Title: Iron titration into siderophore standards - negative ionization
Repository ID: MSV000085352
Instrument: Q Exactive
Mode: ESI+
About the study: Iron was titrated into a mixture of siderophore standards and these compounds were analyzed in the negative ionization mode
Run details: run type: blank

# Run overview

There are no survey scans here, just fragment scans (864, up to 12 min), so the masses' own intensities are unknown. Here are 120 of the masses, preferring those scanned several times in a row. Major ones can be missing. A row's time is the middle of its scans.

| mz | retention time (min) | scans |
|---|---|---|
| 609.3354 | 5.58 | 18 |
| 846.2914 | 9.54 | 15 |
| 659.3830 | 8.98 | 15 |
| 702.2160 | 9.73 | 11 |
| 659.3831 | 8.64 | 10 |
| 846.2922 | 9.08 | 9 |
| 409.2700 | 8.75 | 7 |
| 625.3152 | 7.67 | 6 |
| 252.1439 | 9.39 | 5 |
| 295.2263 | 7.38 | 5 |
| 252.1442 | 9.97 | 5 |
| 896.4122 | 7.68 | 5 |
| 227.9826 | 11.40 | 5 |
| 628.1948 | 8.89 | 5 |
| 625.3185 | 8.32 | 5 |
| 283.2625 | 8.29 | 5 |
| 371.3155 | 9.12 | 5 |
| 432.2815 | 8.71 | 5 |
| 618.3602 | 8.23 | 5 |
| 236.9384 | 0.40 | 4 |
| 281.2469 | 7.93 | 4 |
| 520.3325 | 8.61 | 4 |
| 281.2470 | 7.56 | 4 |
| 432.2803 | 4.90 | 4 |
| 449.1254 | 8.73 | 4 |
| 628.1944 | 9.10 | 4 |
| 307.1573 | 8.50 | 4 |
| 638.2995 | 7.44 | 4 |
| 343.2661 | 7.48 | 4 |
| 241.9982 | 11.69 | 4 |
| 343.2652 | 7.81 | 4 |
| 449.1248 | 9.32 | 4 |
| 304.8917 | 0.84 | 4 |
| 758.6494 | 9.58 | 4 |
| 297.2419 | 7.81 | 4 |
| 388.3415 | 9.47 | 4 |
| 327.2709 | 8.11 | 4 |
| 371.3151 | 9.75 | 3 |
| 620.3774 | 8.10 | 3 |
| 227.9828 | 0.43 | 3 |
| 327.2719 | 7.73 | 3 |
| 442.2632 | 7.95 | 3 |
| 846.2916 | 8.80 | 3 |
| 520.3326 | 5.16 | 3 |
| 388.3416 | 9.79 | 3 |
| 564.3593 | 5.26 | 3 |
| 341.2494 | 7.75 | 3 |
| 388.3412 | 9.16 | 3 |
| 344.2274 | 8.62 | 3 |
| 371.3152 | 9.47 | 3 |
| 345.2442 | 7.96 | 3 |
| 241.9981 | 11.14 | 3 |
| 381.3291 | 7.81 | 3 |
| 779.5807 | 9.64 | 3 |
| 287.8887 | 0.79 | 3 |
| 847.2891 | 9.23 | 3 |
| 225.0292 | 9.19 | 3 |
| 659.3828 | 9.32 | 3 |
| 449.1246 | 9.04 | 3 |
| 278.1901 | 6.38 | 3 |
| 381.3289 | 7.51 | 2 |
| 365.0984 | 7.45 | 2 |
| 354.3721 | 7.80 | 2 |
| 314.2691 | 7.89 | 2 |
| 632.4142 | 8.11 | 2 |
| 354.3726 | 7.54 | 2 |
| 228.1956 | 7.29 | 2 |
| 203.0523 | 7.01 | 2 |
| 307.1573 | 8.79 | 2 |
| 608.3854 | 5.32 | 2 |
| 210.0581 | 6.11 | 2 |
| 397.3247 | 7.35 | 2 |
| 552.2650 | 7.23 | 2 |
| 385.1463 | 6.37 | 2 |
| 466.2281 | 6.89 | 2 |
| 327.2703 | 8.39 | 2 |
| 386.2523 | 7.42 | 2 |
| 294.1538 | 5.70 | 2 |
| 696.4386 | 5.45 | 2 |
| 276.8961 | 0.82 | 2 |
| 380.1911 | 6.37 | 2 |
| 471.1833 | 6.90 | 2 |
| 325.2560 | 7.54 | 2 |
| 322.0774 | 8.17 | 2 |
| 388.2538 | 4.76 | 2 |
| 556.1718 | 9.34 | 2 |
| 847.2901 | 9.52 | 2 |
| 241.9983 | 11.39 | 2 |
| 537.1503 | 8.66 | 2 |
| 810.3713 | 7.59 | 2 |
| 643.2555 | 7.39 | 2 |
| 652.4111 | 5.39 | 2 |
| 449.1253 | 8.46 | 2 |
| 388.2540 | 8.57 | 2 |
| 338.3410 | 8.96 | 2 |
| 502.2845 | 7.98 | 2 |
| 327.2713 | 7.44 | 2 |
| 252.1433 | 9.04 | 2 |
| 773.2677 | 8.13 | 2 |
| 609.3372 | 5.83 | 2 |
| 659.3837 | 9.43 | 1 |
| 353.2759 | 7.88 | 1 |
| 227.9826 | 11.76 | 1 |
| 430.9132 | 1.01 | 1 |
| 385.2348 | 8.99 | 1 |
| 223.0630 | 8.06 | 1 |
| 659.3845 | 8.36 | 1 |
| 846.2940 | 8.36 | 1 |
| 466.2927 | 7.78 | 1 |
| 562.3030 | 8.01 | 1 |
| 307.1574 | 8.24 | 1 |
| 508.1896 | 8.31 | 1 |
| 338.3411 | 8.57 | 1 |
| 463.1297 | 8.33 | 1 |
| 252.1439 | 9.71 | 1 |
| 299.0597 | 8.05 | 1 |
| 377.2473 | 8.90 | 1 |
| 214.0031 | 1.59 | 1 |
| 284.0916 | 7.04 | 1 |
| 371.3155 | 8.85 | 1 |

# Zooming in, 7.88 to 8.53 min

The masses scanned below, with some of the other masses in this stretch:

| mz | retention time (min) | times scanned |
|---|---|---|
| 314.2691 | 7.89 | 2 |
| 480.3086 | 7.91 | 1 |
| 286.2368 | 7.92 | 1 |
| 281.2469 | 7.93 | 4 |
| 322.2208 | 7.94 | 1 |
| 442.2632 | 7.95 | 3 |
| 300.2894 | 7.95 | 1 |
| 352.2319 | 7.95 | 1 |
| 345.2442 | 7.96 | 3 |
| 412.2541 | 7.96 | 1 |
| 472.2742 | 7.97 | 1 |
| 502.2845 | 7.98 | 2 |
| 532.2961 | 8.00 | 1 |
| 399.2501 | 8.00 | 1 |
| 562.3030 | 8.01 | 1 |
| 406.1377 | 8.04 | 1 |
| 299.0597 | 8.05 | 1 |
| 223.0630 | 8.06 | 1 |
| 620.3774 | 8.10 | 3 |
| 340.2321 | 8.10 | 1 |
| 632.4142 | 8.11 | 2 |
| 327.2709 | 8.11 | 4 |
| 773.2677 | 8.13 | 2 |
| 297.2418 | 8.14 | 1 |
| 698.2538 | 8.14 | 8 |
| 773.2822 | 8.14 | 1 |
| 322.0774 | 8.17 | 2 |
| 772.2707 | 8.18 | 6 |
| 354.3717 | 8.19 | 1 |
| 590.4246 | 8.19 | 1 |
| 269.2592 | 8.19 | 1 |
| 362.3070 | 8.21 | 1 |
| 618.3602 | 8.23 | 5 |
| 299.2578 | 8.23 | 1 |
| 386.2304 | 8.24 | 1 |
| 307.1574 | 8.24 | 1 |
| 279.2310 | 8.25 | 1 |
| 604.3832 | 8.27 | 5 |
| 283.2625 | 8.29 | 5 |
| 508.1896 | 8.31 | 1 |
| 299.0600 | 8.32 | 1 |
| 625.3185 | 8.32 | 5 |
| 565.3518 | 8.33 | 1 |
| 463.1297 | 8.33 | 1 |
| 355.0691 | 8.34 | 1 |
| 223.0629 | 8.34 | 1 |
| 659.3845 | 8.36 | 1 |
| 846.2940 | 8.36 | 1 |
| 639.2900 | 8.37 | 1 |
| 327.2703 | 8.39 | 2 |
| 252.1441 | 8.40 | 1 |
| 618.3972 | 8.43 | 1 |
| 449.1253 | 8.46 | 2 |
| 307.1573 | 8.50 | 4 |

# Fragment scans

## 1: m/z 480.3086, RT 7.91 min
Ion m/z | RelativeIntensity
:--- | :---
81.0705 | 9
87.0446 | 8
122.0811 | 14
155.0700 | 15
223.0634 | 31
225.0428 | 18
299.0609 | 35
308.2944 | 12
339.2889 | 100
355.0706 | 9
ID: Lipid: LPE 18:1 (C23H46NO7P, [M+H]+).
Assigned peaks: 339.2889: C21H39O3+; 308.2944: C20H38NO+; 155.0700: C8H11O3+; 122.0811: C4H12NO3+; 87.0446: C4H7O2+; 81.0705: C6H9+

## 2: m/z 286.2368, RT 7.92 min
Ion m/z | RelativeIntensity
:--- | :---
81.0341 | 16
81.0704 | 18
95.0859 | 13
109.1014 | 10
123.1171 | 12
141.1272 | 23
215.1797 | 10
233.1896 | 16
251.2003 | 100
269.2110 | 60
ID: Ion formula C16H32NO3+; adduct and structure open. (p = 1.00).
Assigned peaks: 269.2110: C16H29O3+ (NH3 lost); 251.2003: C16H27O2+ (H2O + NH3 lost); 233.1896: C16H25O+ (2 H2O + NH3 lost); 215.1797: C16H23+; 141.1272: C9H17O+; 123.1171: C9H15+; 109.1014: C8H13+; 95.0859: C7H11+; 81.0704: C6H9+; 81.0341: C5H5O+

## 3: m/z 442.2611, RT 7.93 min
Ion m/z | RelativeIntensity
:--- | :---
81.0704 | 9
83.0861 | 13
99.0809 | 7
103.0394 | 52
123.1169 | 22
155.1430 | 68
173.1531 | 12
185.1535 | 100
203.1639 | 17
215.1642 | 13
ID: Fragments with one fitting formula: 123.1169 C9H15+, 103.0394 C4H7O3+, 99.0809 C6H11O+, 83.0861 C6H11+, 81.0704 C6H9+. Tentative formulas, best first: C23H40NO5S+, score 0.46. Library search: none.

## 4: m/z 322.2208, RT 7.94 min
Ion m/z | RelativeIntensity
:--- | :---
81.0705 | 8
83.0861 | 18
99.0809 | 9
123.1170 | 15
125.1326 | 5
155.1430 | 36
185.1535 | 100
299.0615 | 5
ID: Ion C15H32NO6+, likely [M+NH4]+ of C15H28O6; structure open. (p = 0.98).
Assigned peaks: 185.1535: C11H21O2+; 155.1430: C10H19O+; 125.1326: C9H17+; 123.1170: C9H15+; 99.0809: C6H11O+; 83.0861: C6H11+; 81.0705: C6H9+
Candidates for C15H28O6 [M+NH4]+, with the chance of each: 9-(acetyloxymethoxy)nonoxymethyl acetate, CC(=O)OCOCCCCCCCCCOCOC(C)=O 16%; not listed 84%

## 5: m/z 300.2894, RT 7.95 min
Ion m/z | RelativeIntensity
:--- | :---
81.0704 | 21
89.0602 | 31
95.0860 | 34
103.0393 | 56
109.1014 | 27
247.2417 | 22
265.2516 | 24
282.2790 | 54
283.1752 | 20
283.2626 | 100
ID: Ion formula C18H38NO2+; adduct and structure open. (p = 1.00).
Assigned peaks: 283.2626: C18H35O2+ (NH3 lost); 282.2790: C18H36NO+ (H2O lost); 247.2417: C18H31+ (2 H2O + NH3 lost); 109.1014: C8H13+; 95.0860: C7H11+; 81.0704: C6H9+

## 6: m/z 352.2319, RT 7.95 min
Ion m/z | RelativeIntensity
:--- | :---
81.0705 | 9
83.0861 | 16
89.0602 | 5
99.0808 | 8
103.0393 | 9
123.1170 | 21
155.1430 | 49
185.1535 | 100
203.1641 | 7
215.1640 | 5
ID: Ion C16H34NO7+, likely [M+NH4]+ of C16H30O7; structure open. (p = 0.99).
Assigned peaks: 215.1640: C12H23O3+; 203.1641: C11H23O3+; 185.1535: C11H21O2+; 155.1430: C10H19O+; 123.1170: C9H15+; 103.0393: C4H7O3+; 99.0808: C6H11O+; 89.0602: C4H9O2+; 83.0861: C6H11+; 81.0705: C6H9+

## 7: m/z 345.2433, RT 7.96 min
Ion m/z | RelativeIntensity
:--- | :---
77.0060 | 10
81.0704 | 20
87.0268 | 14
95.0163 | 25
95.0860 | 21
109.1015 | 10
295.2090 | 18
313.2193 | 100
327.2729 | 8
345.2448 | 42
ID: Neutral losses: CH4O to 313.2193. Fragments with one fitting formula: 109.1015 C8H13+, 95.0860 C7H11+, 81.0704 C6H9+. Formula: undetermined. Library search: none.

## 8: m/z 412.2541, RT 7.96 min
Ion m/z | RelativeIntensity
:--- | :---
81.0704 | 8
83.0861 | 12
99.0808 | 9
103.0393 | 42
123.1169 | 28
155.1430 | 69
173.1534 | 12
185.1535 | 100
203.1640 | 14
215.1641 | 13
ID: Ion C18H38NO9+, likely [M+NH4]+ of C18H34O9; structure open. (p = 0.96).
Assigned peaks: 215.1641: C12H23O3+; 203.1640: C11H23O3+; 185.1535: C11H21O2+; 173.1534: C10H21O2+; 155.1430: C10H19O+; 123.1169: C9H15+; 103.0393: C4H7O3+; 99.0808: C6H11O+; 83.0861: C6H11+; 81.0704: C6H9+

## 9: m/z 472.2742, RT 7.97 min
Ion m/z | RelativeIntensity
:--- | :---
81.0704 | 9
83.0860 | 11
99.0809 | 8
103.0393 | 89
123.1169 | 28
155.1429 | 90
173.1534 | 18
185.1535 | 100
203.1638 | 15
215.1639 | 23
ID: Ion C20H42NO11+, likely [M+NH4]+ of C20H38O11; structure open. (p = 0.86).
Assigned peaks: 215.1639: C12H23O3+; 203.1638: C11H23O3+; 185.1535: C11H21O2+; 173.1534: C10H21O2+; 155.1429: C10H19O+; 123.1169: C9H15+; 103.0393: C4H7O3+; 99.0809: C6H11O+; 83.0860: C6H11+; 81.0704: C6H9+

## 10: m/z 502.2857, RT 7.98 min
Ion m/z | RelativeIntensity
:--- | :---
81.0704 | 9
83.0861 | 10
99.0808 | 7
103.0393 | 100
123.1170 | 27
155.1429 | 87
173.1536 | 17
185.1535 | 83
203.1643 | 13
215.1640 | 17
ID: Ion C21H44NO12+, likely [M+NH4]+ of C21H40O12; structure open. (p = 0.89).
Assigned peaks: 215.1640: C12H23O3+; 203.1643: C11H23O3+; 185.1535: C11H21O2+; 173.1536: C10H21O2+; 155.1429: C10H19O+; 123.1170: C9H15+; 103.0393: C4H7O3+; 99.0808: C6H11O+; 83.0861: C6H11+; 81.0704: C6H9+

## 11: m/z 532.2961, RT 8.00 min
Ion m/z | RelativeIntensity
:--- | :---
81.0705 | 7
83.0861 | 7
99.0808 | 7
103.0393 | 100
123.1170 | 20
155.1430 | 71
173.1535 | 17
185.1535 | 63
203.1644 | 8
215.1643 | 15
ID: Ion formula probably C22H46NO13+. The call may need more than this one scan. (p = 0.62).
Assigned peaks: 215.1643: C12H23O3+; 203.1644: C11H23O3+; 185.1535: C11H21O2+; 173.1535: C10H21O2+; 155.1430: C10H19O+; 123.1170: C9H15+; 103.0393: C4H7O3+; 99.0808: C6H11O+; 83.0861: C6H11+; 81.0705: C6H9+
Candidates for C22H42O13 [M+NH4]+, with the chance of each: O=C(O)CCC(=O)OCCOCCOCCOCCOCCOCCOCCOCCOCCO (in silico) 7%; O=C(O)CCOCCOCCOCCOCCOCCOCCOCCOCCOCCC(=O)O 5%; not listed 88%

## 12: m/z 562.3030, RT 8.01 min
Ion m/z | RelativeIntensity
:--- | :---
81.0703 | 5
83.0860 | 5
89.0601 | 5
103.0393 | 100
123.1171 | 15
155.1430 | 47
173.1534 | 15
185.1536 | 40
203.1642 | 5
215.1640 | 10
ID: Fragments with one fitting formula: 123.1171 C9H15+, 103.0393 C4H7O3+. Tentative formulas, best first: C27H48NO9S+, score 0.11. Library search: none.

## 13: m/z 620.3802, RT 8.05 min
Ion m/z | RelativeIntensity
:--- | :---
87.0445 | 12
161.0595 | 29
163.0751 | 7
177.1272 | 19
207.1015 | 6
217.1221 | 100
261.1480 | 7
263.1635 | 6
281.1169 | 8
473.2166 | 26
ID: Ion C34H54NO9+, likely [M+NH4]+ of C34H50O9; structure open. (p = 0.78).
Assigned peaks: 281.1169: C18H17O3+; 261.1480: C16H21O3+; 217.1221: C14H17O2+; 207.1015: C12H15O3+; 177.1272: C12H17O+; 163.0751: C10H11O2+; 161.0595: C10H9O2+; 87.0445: C4H7O2+

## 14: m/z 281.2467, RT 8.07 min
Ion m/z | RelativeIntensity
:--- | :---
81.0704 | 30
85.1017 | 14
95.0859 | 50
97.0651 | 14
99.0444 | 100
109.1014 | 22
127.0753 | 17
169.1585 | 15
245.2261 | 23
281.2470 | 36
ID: Ion formula C18H33O2+; adduct and structure open. (p = 1.00).
Assigned peaks: 281.2470: C18H33O2+ precursor; 245.2261: C18H29+ (2 H2O lost); 169.1585: C11H21O+; 127.0753: C7H11O2+; 109.1014: C8H13+; 99.0444: C5H7O2+; 97.0651: C6H9O+; 95.0859: C7H11+; 85.1017: C6H13+; 81.0704: C6H9+
Candidates for C18H32O2 [M+H]+, with the chance of each: octadec-9-ene-2,5-dione, CCCCCCCCC=CCCCC(=O)CCC(C)=O 6%; not listed 94%

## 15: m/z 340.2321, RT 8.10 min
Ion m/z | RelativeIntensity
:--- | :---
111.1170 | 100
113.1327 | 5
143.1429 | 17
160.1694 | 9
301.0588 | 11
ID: Tentative formulas, best first: C15H34NO7+, score 0.66. If C15H34NO7+: fragment formulas: 160.1694 C9H22NO+, 143.1429 C9H19O+, 113.1327 C8H17+, 111.1170 C8H15+. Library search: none.

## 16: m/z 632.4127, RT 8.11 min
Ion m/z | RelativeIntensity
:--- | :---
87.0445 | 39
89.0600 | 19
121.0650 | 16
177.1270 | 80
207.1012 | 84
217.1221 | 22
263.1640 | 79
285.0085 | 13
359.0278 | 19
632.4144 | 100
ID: Ion formula probably C36H58NO8+. (p = 0.74).
Assigned peaks: 632.4144: C36H58NO8+ precursor; 263.1640: C16H23O3+; 217.1221: C14H17O2+; 207.1012: C12H15O3+; 177.1270: C12H17O+; 121.0650: C8H9O+; 87.0445: C4H7O2+
Candidates for C36H54O8 [M+NH4]+, with the chance of each: Cc1cc(CCC(=O)OCCOCCCCOCCOC(=O)CCc2cc(C)c(O)c(C(C)(C)C)c2)cc(C(C)(C)C)c1O (in silico) 16%; not listed 84%

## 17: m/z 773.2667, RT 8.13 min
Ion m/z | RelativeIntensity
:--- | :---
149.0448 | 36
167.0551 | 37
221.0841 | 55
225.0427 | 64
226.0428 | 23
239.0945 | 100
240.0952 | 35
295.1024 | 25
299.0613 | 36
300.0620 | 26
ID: Reads as siloxane background ion. (p = 0.95)

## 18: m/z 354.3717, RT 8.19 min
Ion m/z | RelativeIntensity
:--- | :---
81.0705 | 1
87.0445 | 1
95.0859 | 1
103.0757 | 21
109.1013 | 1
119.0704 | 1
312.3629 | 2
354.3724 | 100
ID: Neutral losses: C2H2O to 312.3629. Fragments with one fitting formula: 103.0757 C5H11O2+, 95.0859 C7H11+, 87.0445 C4H7O2+. Formula: undetermined. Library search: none.

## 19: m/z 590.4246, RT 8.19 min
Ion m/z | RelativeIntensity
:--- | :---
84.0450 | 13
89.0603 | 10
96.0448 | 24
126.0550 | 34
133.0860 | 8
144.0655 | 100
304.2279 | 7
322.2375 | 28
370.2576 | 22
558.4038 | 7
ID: Fragments with one fitting formula: 144.0655 C6H10NO3+, 133.0860 C6H13O3+, 96.0448 C5H6NO+, 89.0603 C4H9O2+, 84.0450 C4H6NO+. Tentative formulas, best first: C31H60NO9+, score 0.39. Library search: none.

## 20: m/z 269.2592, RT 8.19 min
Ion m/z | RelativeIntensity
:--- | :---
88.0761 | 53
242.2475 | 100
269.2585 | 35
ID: Tentative formulas, best first: C16H33N2O+, score 0.89. Top candidate: [M+H]+ of C16H32N2O. If C16H33N2O+: peaks explained: 242.2475 C15H32NO+, 88.0761 C4H10NO+. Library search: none.

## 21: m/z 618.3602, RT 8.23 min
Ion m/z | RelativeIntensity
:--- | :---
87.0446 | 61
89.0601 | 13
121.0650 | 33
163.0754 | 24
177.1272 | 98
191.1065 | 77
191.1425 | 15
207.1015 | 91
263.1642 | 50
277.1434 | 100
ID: Ion C34H52NO9+, likely [M+NH4]+ of C34H48O9; structure open. This scan alone may not settle the call. (p = 0.86).
Assigned peaks: 277.1434: C16H21O4+; 263.1642: C16H23O3+; 207.1015: C12H15O3+; 191.1425: C13H19O+; 191.1065: C12H15O2+; 177.1272: C12H17O+; 163.0754: C10H11O2+; 121.0650: C8H9O+; 87.0446: C4H7O2+

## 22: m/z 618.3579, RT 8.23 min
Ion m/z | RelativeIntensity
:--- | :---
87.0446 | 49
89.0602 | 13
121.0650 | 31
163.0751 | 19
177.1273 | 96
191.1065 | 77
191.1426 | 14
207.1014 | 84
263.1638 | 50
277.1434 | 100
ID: Fragments with one fitting formula: 121.0650 C8H9O+, 89.0602 C4H9O2+, 87.0446 C4H7O2+. Formula: undetermined. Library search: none.

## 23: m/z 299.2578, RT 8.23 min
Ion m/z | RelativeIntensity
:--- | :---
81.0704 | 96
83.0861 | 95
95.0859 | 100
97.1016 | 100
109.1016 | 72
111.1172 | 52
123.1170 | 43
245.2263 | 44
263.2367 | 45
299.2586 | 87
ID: Ion formula C18H35O3+; adduct and structure open. (p = 1.00).
Assigned peaks: 299.2586: C18H35O3+ precursor; 263.2367: C18H31O+ (2 H2O lost); 245.2263: C18H29+ (3 H2O lost); 123.1170: C9H15+; 111.1172: C8H15+; 109.1016: C8H13+; 97.1016: C7H13+; 95.0859: C7H11+; 83.0861: C6H11+; 81.0704: C6H9+

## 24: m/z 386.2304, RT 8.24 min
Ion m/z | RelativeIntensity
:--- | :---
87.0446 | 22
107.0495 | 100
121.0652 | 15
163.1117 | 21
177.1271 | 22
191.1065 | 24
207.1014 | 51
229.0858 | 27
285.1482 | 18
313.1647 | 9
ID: Ion C23H32NO4+, likely [M+NH4]+ of C23H28O4; structure open. (p = 0.82).
Assigned peaks: 285.1482: C18H21O3+; 229.0858: C14H13O3+; 207.1014: C12H15O3+; 191.1065: C12H15O2+; 177.1271: C12H17O+; 163.1117: C11H15O+; 121.0652: C8H9O+; 107.0495: C7H7O+; 87.0446: C4H7O2+

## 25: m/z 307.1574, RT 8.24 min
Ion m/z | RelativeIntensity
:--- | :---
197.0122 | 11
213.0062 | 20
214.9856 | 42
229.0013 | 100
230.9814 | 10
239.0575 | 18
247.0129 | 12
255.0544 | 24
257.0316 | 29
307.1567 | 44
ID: Formula: undetermined. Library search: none.

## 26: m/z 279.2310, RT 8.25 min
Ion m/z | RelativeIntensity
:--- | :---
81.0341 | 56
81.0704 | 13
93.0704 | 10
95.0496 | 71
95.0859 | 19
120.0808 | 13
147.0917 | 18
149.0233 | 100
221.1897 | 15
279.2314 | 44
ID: Fragments with one fitting formula: 95.0859 C7H11+, 95.0496 C6H7O+, 93.0704 C7H9+, 81.0704 C6H9+, 81.0341 C5H5O+. Formula: undetermined. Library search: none.

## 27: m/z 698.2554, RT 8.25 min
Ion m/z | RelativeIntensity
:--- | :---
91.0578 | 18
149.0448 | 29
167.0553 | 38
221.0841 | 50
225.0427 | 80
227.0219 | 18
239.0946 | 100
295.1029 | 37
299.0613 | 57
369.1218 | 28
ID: Reads as siloxane background ion. (p = 0.95)

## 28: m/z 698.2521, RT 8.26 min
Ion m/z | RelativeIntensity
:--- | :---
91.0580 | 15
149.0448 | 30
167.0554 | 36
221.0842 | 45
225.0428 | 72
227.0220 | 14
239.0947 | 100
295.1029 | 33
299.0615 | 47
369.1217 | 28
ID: Reads as siloxane background ion. (p = 0.95)

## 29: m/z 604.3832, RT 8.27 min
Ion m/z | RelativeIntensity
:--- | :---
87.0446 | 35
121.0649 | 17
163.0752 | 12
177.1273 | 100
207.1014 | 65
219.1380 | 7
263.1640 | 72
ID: [M+NH4]+ of C34H50O8, probably Cc1cc(CCC(=O)OCCOCCOCCOC(=O)CCc2cc(C)c(O)c(C(C)(C)C)c2)cc(C(C)(C)C)c1O. (p = 0.85). Likely class: Benzene and substituted derivatives.
Assigned peaks: 263.1640: C16H23O3+ from *CCOC(=O)CCc1cc(C)c(O)c(C(C)(C)C)c1; 219.1380: C14H19O2+ from *C(=O)CCc1cc(C)c(O)c(C(C)(C)C)c1; 207.1014: C12H15O3+; 177.1273: C12H17O+ from *Cc1cc(C)c(O)c(C(C)(C)C)c1; 163.0752: C10H11O2+; 121.0649: C8H9O+; 87.0446: C4H7O2+
Candidates for C34H50O8 [M+NH4]+, with the chance of each: Cc1cc(CCC(=O)OCCOCCOCCOC(=O)CCc2cc(C)c(O)c(C(C)(C)C)c2)cc(C(C)(C)C)c1O 85%; not listed 15%

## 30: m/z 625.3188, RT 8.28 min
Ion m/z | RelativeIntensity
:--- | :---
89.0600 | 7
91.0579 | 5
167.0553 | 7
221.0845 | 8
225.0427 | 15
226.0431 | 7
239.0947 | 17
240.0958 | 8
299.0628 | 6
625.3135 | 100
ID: Fragments with one fitting formula: 89.0600 C4H9O2+. Formula: undetermined. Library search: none.

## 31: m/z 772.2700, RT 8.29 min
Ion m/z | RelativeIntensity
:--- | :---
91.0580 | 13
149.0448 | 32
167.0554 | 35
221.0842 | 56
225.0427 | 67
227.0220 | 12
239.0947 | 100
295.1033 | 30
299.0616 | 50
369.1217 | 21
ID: Reads as siloxane background ion. (p = 0.95)

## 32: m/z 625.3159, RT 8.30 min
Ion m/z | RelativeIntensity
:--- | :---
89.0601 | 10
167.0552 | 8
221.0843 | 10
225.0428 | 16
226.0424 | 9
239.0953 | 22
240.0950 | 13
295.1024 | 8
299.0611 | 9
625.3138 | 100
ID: Ion formula probably C34H50KO8+. Another ion of the same compound would help confirm this.

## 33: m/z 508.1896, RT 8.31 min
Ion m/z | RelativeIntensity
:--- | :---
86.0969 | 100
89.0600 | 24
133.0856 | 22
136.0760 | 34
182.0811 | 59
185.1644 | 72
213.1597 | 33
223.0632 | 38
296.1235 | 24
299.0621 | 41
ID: Reads as siloxane background ion. This scan alone may not settle the call. (p = 0.93)

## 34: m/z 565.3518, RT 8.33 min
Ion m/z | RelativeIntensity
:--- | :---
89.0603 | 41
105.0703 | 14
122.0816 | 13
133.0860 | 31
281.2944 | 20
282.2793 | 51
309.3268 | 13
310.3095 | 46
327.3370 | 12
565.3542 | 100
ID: Fragments with one fitting formula: 133.0860 C6H13O3+, 122.0816 C4H12NO3+, 105.0703 C8H9+, 89.0603 C4H9O2+. Formula: undetermined. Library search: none.

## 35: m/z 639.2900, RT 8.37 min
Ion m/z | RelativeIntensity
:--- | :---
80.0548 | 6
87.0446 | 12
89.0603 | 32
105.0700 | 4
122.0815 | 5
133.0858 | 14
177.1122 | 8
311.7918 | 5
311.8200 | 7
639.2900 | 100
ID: Fragments with one fitting formula: 122.0815 C4H12NO3+, 105.0700 C8H9+, 89.0603 C4H9O2+, 87.0446 C4H7O2+. Tentative formulas, best first: C34H43N2O10+, score 0.12. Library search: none.

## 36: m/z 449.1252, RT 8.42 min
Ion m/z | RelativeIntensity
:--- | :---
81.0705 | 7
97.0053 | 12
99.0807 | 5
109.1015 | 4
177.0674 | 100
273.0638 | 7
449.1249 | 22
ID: Tentatively CCC1(COP(C)(=O)OCC2(CC)COP(C)(=O)OC2)COP(C)(=O)OC1 (C15H31O9P3, [M+H]+). (p = 0.67). Likely class: Organic phosphonic acids and derivatives.
Assigned peaks: 449.1249: C15H32O9P3+ precursor; 177.0674: C7H14O3P+; 109.1015: C8H13+; 99.0807: C6H11O+; 97.0053: CH6O3P+; 81.0705: C6H9+
Candidates for C15H31O9P3 [M+H]+, with the chance of each: CCC1(COP(C)(=O)OCC2(CC)COP(C)(=O)OC2)COP(C)(=O)OC1 67%; not listed 33%

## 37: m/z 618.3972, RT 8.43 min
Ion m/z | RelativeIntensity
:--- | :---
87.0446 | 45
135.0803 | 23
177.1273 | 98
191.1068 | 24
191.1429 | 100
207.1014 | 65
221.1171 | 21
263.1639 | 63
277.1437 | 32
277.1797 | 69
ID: Ion C35H56NO8+, likely [M+NH4]+ of C35H52O8; structure open. (p = 0.94). Likely class: Benzene and substituted derivatives.
Assigned peaks: 277.1797: C17H25O3+; 277.1437: C16H21O4+; 263.1639: C16H23O3+; 221.1171: C13H17O3+; 207.1014: C12H15O3+; 191.1429: C13H19O+; 191.1068: C12H15O2+; 177.1273: C12H17O+; 135.0803: C9H11O+; 87.0446: C4H7O2+
Candidates for C35H52O8 [M+NH4]+, with the chance of each: COc1c(C)cc(CCC(=O)OCCOCCOCCOC(=O)CCc2cc(C)c(O)c(C(C)(C)C)c2)cc1C(C)(C)C 6%; CCC(C)(C)c1cc(CCC(=O)OCCOCCOCCOC(=O)CCc2cc(C)c(O)c(C(C)(C)C)c2)cc(C)c1O (in silico) 5%; Cc1cc(CCC(=O)OCCOCCOCCOC(=O)CCc2cc(C(C)(C)C)c(O)c(C)c2C)cc(C(C)(C)C)c1O (in silico) 3%; not listed 86%

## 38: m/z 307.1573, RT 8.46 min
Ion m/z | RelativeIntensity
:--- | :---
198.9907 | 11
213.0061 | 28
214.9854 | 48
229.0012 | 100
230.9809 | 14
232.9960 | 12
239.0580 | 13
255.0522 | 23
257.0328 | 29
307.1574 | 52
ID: Formula: undetermined. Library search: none.

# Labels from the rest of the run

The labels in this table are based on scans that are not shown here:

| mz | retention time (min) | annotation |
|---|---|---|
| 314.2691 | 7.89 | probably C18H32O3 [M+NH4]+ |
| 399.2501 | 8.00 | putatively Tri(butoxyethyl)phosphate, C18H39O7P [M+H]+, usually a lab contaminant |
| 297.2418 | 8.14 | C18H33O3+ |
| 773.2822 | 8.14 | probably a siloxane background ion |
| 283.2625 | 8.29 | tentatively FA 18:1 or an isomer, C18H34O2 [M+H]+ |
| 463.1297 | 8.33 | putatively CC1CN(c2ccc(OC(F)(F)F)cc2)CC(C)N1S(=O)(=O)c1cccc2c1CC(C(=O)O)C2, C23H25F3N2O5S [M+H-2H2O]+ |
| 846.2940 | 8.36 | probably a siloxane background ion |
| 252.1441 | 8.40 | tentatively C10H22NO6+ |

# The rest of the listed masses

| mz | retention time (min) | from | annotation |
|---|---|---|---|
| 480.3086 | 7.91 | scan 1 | LPE 18:1, C23H46NO7P [M+H]+ |
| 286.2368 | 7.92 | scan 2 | C16H32NO3+ |
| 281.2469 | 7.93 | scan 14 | C18H33O2+ |
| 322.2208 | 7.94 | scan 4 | probably C15H28O6 [M+NH4]+ |
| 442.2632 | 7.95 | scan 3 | unassigned |
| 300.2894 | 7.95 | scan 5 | C18H38NO2+ |
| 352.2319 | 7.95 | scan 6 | probably C16H30O7 [M+NH4]+ |
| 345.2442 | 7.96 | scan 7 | unassigned |
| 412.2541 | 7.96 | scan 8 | probably C18H34O9 [M+NH4]+ |
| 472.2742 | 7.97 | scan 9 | probably C20H38O11 [M+NH4]+ |
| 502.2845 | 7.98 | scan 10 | probably C21H40O12 [M+NH4]+ |
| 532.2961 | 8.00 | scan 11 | tentatively C22H46NO13+ |
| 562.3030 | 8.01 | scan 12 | unassigned |
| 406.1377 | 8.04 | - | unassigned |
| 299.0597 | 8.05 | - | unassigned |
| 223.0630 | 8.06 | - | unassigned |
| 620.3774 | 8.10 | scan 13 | probably C34H50O9 [M+NH4]+ |
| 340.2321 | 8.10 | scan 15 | unassigned |
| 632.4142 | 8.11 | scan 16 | tentatively C36H58NO8+ |
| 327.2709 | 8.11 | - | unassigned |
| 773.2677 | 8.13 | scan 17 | probably a siloxane background ion |
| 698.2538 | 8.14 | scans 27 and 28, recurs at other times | probably a siloxane background ion (perhaps background, or a peak's tail) |
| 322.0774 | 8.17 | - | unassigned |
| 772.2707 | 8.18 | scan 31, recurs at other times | probably a siloxane background ion (perhaps background, or a peak's tail) |
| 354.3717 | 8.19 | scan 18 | unassigned |
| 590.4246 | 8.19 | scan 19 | unassigned |
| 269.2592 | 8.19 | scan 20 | unassigned |
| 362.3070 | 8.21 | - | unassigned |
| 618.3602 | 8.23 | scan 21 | probably C34H48O9 [M+NH4]+ |
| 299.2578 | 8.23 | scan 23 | C18H35O3+ |
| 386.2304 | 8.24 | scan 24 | probably C23H28O4 [M+NH4]+ |
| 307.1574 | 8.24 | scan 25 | unassigned |
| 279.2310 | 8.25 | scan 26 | unassigned |
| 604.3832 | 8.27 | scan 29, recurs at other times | likely Cc1cc(CCC(=O)OCCOCCOCCOC(=O)CCc2cc(C)c(O)c(C(C)(C)C)c2)cc(C(C)(C)C)c1O, C34H50O8 [M+NH4]+, usually a lab contaminant (perhaps background, or a peak's tail) |
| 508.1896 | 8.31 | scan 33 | probably a siloxane background ion |
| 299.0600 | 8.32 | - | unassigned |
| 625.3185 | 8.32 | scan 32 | tentatively C34H50KO8+ |
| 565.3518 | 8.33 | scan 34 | unassigned |
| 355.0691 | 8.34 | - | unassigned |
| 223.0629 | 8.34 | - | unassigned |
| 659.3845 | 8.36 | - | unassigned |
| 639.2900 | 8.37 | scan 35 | unassigned |
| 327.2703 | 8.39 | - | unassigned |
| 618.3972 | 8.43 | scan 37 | probably C35H52O8 [M+NH4]+ |
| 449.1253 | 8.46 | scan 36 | tentatively CCC1(COP(C)(=O)OCC2(CC)COP(C)(=O)OC2)COP(C)(=O)OC1, C15H31O9P3 [M+H]+, usually a lab contaminant |
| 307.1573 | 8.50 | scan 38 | unassigned |